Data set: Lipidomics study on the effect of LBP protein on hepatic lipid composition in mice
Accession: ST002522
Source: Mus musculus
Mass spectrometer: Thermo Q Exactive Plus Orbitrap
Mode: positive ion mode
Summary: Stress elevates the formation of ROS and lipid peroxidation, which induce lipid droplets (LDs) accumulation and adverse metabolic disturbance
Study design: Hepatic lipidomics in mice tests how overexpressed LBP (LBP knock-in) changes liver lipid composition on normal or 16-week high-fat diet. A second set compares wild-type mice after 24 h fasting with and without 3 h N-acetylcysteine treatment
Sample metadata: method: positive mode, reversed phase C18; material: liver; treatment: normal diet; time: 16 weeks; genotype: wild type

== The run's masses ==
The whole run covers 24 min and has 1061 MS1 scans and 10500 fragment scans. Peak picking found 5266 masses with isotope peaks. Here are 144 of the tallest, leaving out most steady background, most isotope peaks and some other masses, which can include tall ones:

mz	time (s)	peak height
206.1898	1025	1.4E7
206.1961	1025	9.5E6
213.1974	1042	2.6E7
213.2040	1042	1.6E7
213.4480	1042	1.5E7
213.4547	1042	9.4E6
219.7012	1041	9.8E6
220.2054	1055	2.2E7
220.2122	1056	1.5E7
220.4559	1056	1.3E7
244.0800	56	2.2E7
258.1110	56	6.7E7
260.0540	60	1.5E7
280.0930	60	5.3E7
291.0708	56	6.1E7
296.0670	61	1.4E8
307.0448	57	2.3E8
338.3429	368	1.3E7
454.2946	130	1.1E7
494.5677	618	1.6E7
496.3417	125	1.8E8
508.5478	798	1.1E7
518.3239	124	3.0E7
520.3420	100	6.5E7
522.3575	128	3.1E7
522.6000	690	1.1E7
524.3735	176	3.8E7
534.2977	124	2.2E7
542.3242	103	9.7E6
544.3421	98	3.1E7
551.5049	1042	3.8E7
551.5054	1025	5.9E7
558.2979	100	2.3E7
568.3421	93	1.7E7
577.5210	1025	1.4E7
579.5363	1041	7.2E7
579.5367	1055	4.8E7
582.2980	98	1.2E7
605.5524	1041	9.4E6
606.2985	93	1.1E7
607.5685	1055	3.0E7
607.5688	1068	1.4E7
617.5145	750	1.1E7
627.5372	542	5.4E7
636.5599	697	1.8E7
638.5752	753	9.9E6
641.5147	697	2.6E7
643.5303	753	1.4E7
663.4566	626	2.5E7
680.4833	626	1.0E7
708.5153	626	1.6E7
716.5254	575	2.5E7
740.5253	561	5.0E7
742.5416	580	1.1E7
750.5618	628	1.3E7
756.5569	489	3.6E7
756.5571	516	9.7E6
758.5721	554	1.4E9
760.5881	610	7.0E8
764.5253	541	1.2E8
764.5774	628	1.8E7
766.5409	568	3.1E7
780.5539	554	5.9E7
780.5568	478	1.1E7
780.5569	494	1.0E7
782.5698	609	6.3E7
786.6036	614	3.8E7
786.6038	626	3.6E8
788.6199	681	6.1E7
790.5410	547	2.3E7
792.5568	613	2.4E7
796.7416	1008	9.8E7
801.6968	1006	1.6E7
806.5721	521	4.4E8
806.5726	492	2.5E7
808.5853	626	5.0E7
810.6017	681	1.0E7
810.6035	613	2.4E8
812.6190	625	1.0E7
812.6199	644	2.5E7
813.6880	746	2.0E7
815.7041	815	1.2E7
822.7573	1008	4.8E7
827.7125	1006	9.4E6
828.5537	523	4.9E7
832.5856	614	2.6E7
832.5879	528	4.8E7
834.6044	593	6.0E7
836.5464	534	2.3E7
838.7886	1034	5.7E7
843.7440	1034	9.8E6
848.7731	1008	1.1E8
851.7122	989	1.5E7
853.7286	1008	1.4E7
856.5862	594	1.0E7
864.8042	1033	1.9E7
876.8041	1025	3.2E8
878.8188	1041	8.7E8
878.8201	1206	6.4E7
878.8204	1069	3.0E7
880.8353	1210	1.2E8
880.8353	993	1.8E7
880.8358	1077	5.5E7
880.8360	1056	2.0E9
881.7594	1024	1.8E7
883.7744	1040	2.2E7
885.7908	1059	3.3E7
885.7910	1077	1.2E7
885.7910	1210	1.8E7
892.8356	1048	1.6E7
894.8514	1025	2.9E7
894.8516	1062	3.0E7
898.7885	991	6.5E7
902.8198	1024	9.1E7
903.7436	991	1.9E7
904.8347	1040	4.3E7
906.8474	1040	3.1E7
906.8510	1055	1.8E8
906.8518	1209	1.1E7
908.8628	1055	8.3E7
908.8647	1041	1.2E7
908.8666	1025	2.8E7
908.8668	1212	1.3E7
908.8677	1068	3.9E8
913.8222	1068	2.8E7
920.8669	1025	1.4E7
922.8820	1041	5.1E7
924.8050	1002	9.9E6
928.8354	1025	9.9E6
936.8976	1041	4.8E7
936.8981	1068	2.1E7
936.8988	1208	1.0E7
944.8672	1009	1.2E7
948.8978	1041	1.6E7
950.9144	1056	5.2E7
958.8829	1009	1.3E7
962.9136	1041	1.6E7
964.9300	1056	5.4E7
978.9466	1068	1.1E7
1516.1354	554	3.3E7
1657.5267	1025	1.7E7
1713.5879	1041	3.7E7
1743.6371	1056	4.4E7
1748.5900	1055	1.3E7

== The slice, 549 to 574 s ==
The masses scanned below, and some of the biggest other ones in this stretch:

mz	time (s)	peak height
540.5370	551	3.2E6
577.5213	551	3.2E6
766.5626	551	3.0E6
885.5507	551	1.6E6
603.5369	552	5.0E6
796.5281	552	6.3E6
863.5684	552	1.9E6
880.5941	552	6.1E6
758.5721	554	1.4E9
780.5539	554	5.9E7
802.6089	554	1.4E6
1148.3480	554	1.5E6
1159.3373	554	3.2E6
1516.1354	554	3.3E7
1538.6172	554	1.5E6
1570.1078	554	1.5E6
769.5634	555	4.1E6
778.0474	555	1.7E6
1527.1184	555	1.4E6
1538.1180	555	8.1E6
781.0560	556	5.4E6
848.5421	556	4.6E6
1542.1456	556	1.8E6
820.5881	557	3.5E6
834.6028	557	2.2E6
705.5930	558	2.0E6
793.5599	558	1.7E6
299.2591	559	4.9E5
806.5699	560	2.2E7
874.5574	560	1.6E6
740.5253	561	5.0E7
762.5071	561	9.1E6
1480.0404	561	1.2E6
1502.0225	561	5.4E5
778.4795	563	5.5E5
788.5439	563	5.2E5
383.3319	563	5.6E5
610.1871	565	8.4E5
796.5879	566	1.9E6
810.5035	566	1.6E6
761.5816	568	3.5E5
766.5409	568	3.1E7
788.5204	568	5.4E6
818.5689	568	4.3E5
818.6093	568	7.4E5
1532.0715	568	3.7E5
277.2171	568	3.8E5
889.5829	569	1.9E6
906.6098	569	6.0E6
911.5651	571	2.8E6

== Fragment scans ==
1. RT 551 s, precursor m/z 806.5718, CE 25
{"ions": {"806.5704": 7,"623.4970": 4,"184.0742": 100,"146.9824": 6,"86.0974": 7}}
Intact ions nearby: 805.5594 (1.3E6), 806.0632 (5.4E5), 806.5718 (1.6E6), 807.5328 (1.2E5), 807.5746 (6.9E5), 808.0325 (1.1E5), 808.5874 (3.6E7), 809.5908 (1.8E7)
Ion C46H81NO8P+, likely [M+H]+ of C46H80NO8P; structure open. Class: Glycerophospholipids.
Peak formulas, by exact mass:
  86.0974 C5H12N+
  184.0742 C5H15NO4P+
  806.5704 precursor

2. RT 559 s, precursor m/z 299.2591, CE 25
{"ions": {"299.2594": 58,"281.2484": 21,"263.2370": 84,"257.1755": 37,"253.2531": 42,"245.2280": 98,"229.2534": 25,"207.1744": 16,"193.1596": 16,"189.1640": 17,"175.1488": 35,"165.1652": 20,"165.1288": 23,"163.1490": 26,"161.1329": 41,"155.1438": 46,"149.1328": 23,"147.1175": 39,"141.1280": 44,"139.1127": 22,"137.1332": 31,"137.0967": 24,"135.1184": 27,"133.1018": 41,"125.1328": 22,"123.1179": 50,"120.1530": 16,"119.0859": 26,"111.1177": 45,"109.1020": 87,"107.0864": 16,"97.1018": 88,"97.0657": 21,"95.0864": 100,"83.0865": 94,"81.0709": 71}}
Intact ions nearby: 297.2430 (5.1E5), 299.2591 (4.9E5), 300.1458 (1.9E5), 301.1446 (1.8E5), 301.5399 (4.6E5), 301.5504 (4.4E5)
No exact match. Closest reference: FA 18:2 ([M+H]+ 281.2475), shifted by +18.0106 (+H2O). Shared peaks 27, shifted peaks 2. That gives C18H35O3+. Suggests water added: a hydrated form, or a less dehydrated ion of the same compound. The scaffold is a hypothesis.
Peak formulas, by exact mass:
  81.0709 C6H9+
  83.0865 C6H11+
  95.0864 C7H11+
  97.1018 C7H13+
  107.0864 C8H11+
  109.1020 C8H13+
  111.1177 C8H15+
  119.0859 C9H11+
  123.1179 C9H15+
  125.1328 C9H17+
  133.1018 C10H13+
  135.1184 C10H15+
  137.0967 C9H13O+
  137.1332 C10H17+
  139.1127 C9H15O+
  141.1280 C9H17O+
  147.1175 C11H15+
  149.1328 C11H17+
  155.1438 C10H19O+
  161.1329 C12H17+
  163.1490 C12H19+
  165.1652 C12H21+
  245.2280 C18H29+ loss of 3 H2O
  299.2594 precursor

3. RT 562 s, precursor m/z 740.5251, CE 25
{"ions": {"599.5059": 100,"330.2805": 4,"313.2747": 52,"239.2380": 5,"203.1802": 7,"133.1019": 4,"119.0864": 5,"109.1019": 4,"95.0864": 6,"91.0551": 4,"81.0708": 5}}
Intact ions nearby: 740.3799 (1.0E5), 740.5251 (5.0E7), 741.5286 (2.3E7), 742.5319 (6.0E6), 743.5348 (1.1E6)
Lipid: PE 36:4 (C41H74NO8P, [M+H]+).
Peak formulas, by exact mass:
  81.0708 C6H9+
  91.0551 C7H7+
  95.0864 C7H11+
  119.0864 C9H11+
  203.1802 C15H23+
  239.2380 C16H31O+

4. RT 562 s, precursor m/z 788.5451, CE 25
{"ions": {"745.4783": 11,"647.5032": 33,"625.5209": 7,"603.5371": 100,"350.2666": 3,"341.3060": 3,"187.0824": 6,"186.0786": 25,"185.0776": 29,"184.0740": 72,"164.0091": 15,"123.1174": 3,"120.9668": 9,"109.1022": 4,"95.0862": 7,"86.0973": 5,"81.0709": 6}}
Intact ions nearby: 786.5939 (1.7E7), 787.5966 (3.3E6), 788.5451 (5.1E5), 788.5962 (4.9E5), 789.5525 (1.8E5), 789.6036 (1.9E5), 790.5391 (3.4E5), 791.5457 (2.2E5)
PS 36:2, C42H78NO10P, [M+H]+; phosphatidylserine by its class-specific fragments.
Peak formulas, by exact mass:
  81.0709 C6H9+
  95.0862 C7H11+
  109.1022 C8H13+
  186.0786 C8H12NO4+
  625.5209 C34H74O7P+

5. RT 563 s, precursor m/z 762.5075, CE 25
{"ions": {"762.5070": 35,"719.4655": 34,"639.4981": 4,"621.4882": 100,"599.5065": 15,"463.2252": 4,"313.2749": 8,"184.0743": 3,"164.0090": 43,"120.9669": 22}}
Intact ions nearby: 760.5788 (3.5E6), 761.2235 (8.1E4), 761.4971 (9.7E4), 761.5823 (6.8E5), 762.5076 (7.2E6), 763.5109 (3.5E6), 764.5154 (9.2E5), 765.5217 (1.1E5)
Elutes with scan 3, and together they fit one molecule, C41H74NO8P, as [M+H]+ there and [M+Na]+ here. The ion is then C41H74NNaO8P+.
Peak formulas, by exact mass:
  164.0090 C2H8NNaO4P+
  463.2252 C23H37NaO6P+
  621.4882 C39H66NaO4+
  719.4655 C39H69NaO8P+ loss of C2H5N
  762.5070 precursor

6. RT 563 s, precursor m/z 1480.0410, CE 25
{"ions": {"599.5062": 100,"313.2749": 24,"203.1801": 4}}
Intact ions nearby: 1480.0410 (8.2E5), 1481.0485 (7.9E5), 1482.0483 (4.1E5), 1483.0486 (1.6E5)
Comes out with scan 3, and together they fit one molecule, C41H74NO8P, as [M+H]+ there and [2M+H]+ here. The ion is then C82H149N2O16P2+.

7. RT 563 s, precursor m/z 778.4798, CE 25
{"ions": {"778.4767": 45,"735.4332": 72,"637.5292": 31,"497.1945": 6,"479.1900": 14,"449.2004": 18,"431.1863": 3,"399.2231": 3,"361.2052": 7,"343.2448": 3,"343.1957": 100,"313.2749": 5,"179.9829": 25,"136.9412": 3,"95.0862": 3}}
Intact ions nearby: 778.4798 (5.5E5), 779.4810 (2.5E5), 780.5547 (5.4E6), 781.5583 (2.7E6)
Elutes with scan 3, and together they fit one molecule, C41H74NO8P, as [M+H]+ there and [M+K]+ here. So this ion is probably C41H74KNO8P+.

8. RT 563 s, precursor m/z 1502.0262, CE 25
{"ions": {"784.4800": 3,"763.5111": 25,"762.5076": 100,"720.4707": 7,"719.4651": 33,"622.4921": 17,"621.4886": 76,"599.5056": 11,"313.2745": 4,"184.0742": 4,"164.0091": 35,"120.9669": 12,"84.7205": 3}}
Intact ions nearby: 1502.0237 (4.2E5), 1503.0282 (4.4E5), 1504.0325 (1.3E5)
Appears at about the same time as scan 3, and the two masses fit one molecule, C41H74NO8P, as [M+H]+ there and [2M+Na]+ here. So this ion is probably C82H148N2NaO16P2+.

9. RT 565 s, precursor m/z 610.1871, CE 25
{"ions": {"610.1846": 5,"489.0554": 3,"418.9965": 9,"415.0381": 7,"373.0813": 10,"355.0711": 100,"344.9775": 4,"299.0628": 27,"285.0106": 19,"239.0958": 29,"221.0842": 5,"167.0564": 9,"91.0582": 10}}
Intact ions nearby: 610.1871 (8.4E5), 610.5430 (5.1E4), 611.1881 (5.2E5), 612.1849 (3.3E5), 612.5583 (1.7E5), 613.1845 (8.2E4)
Likely siloxane background ion.

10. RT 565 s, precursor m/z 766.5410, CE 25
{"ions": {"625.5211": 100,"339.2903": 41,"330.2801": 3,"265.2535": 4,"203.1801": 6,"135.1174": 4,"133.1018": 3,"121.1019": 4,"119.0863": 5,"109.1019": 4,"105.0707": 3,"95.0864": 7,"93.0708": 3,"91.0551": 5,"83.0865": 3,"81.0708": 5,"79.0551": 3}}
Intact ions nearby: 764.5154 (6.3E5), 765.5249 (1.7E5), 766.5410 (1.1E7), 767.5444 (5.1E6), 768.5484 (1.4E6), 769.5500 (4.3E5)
PE 38:5, C43H76NO8P, [M+H]+; phosphatidylethanolamine by its class-specific fragments.
Peak formulas, by exact mass:
  81.0708 C6H9+
  91.0551 C7H7+
  95.0864 C7H11+
  119.0863 C9H11+
  121.1019 C9H13+
  203.1801 C15H23+

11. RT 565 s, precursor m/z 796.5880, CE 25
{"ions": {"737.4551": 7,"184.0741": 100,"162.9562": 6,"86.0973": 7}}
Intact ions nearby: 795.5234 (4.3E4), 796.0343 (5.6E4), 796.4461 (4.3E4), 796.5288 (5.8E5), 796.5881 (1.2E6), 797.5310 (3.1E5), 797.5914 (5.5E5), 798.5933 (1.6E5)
Best ion formula, uncertain: C45H83NO8P+. Class: Glycerophospholipids.
Peak formulas, by exact mass:
  86.0973 C5H12N+
  184.0741 C5H15NO4P+

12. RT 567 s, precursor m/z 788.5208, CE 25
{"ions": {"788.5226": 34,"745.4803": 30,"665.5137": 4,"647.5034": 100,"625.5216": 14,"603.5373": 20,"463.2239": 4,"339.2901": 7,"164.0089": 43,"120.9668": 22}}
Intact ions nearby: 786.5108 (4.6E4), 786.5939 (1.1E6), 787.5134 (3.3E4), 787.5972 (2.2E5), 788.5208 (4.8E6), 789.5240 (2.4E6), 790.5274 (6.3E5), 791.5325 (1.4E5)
Comes out with scan 10, and the two masses fit one molecule, C43H76NO8P, as [M+H]+ there and [M+Na]+ here. That would make the ion C43H76NNaO8P+.

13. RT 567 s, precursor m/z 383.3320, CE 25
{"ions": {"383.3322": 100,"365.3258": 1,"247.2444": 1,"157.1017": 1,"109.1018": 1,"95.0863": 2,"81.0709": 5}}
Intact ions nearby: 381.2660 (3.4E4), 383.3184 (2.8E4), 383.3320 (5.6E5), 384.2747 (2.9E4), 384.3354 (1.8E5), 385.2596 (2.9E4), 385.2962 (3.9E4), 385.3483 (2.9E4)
Ion formula C27H43O+; adduct and structure open. Class: Steroids and steroid derivatives.
Peak formulas, by exact mass:
  81.0709 C6H9+
  95.0863 C7H11+
  109.1018 C8H13+
  157.1017 C12H13+
  247.2444 C18H31+
  383.3322 precursor

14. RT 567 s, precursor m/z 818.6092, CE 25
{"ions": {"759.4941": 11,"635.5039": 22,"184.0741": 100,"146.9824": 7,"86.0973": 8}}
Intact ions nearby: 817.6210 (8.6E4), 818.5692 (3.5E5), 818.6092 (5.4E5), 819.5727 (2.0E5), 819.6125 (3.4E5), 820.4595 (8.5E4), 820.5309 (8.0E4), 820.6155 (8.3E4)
Ion C48H85NO7P+, likely [M+H]+ of C48H84NO7P; structure open. Class: Glycerophospholipids.
Peak formulas, by exact mass:
  86.0973 C5H12N+
  184.0741 C5H15NO4P+
  635.5039 C35H72O7P+

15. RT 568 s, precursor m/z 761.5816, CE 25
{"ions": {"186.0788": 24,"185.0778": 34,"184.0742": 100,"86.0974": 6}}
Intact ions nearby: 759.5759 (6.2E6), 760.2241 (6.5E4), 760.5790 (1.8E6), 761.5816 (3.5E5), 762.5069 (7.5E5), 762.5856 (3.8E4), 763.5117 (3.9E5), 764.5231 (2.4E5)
Ion formula C41H82N2O8P+; adduct and structure open. This ion alone may not settle the call.
Peak formulas, by exact mass:
  86.0974 C5H12N+
  184.0742 C5H15NO4P+

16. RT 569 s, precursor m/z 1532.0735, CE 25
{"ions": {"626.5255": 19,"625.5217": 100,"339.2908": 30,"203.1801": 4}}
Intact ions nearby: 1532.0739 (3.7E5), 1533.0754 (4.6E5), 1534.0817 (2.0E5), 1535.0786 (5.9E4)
Comes out with scan 10, and together they fit one molecule, C43H76NO8P, as [M+H]+ there and [2M+H]+ here. The ion is then C86H153N2O16P2+.

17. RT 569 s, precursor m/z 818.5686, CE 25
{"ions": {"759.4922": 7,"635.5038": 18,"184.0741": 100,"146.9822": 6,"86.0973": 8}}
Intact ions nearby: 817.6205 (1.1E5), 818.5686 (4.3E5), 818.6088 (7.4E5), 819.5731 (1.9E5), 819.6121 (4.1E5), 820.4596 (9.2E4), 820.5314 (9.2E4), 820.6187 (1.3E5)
Ion formula C45H82NNaO8P+; adduct and structure open. Class: Glycerophospholipids.
Peak formulas, by exact mass:
  86.0973 C5H12N+
  146.9822 C2H5NaO4P+

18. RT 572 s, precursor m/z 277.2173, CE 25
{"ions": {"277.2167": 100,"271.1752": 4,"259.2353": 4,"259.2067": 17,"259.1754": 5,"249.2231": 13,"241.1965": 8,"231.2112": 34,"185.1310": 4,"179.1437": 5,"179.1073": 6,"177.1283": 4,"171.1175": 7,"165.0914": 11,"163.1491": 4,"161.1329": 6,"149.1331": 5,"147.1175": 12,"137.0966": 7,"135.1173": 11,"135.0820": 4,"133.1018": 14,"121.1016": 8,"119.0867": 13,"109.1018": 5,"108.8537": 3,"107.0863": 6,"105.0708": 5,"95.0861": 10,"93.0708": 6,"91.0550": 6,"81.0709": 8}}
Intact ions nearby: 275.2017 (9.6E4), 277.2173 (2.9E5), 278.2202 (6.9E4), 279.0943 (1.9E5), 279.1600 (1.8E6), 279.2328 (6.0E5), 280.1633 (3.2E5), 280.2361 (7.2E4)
Precursor loses H2O to 259.2067, CO to 249.2231, 2 H2O to 241.1965. By mass alone: 163.1491 C12H19+, 149.1331 C11H17+, 147.1175 C11H15+, 135.1173 C10H15+, 135.0820 C9H11O+, 133.1018 C10H13+, 121.1016 C9H13+, 119.0867 C9H11+, 109.1018 C8H13+, 107.0863 C8H11+, 105.0708 C8H9+, 95.0861 C7H11+, 93.0708 C7H9+, 91.0550 C7H7+, 81.0709 C6H9+.

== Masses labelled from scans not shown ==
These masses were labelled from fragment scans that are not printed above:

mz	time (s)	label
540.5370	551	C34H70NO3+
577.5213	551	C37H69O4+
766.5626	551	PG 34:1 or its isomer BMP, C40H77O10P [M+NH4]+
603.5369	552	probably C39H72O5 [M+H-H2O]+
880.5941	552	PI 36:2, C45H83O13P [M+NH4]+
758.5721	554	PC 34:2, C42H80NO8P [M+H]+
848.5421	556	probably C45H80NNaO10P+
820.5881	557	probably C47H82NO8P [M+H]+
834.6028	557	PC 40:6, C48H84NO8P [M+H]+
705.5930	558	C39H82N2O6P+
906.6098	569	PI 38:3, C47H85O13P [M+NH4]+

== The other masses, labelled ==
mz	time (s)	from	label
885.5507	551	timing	probably [M+Na]+ of the molecule that gives 880.5941 (PI 36:2)
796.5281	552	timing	probably [M+K]+ of the molecule that gives 758.5721 (PC 34:2)
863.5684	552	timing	probably [M+H]+ of the molecule that gives 880.5941 (PI 36:2)
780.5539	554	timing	probably [M+Na]+ of the molecule that gives 758.5721 (PC 34:2)
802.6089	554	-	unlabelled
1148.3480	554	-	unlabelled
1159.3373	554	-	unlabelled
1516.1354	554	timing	probably [2M+H]+ of the molecule that gives 758.5721 (PC 34:2)
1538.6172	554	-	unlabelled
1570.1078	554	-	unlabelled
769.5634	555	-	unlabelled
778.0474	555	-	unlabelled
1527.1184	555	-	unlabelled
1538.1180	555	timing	probably [2M+Na]+ of the molecule that gives 758.5721 (PC 34:2)
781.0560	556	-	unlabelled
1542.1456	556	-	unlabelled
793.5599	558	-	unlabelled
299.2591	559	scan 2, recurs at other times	C18H35O3+ (perhaps background, or a peak's tail)
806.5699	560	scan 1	probably C46H80NO8P [M+H]+
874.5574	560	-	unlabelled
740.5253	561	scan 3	PE 36:4, C41H74NO8P [M+H]+
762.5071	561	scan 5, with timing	probably [M+Na]+ of the molecule that gives 740.5253 (PE 36:4)
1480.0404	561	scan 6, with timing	probably [2M+H]+ of the molecule that gives 740.5253 (PE 36:4)
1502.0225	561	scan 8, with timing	probably [2M+Na]+ of the molecule that gives 740.5253 (PE 36:4)
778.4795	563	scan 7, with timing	probably [M+K]+ of the molecule that gives 740.5253 (PE 36:4)
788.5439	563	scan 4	PS 36:2, C42H78NO10P [M+H]+
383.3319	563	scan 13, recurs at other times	C27H43O+ (perhaps background, or a peak's tail)
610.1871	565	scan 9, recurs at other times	probably a siloxane background ion (perhaps background, or a peak's tail)
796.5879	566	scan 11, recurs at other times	tentatively C45H83NO8P+ (perhaps background, or a peak's tail)
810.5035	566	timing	probably [M+2Na-H]+ of the molecule that gives 766.5409 (PE 38:5)
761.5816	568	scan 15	probably C41H82N2O8P+
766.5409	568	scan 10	PE 38:5, C43H76NO8P [M+H]+
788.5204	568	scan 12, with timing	probably [M+Na]+ of the molecule that gives 766.5409 (PE 38:5)
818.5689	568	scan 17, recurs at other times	C45H82NNaO8P+ (perhaps background, or a peak's tail)
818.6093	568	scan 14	probably C48H84NO7P [M+H]+
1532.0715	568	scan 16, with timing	probably [2M+H]+ of the molecule that gives 766.5409 (PE 38:5)
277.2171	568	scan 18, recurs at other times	unlabelled (perhaps background, or a peak's tail)
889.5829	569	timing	probably [M+H]+ of the molecule that gives 906.6098 (PI 38:3)
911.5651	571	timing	probably [M+Na]+ of the molecule that gives 906.6098 (PI 38:3)

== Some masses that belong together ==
- At 552 s, 3 masses probably come from one molecule, PI 36:2 (C45H83O13P): 880.5941 [M+NH4]+, 863.5684 [M+H]+ and 885.5507 [M+Na]+.
- At 554 s, 5 masses probably come from one molecule, PC 34:2 (C42H80NO8P): 758.5721 [M+H]+, 780.5539 [M+Na]+, 796.5281 [M+K]+, 1516.1354 [2M+H]+ and 1538.1180 [2M+Na]+.
- At 561 s, 5 masses probably come from one molecule, PE 36:4 (C41H74NO8P): 740.5253 [M+H]+, 762.5071 [M+Na]+, 778.4795 [M+K]+, 1480.0404 [2M+H]+ and 1502.0225 [2M+Na]+.
- At 568 s, 4 masses probably come from one molecule, PE 38:5 (C43H76NO8P): 766.5409 [M+H]+, 788.5204 [M+Na]+, 810.5035 [M+2Na-H]+ and 1532.0715 [2M+H]+.
- At 569 s, 3 masses probably come from one molecule, PI 38:3 (C47H85O13P): 906.6098 [M+NH4]+, 889.5829 [M+H]+ and 911.5651 [M+Na]+.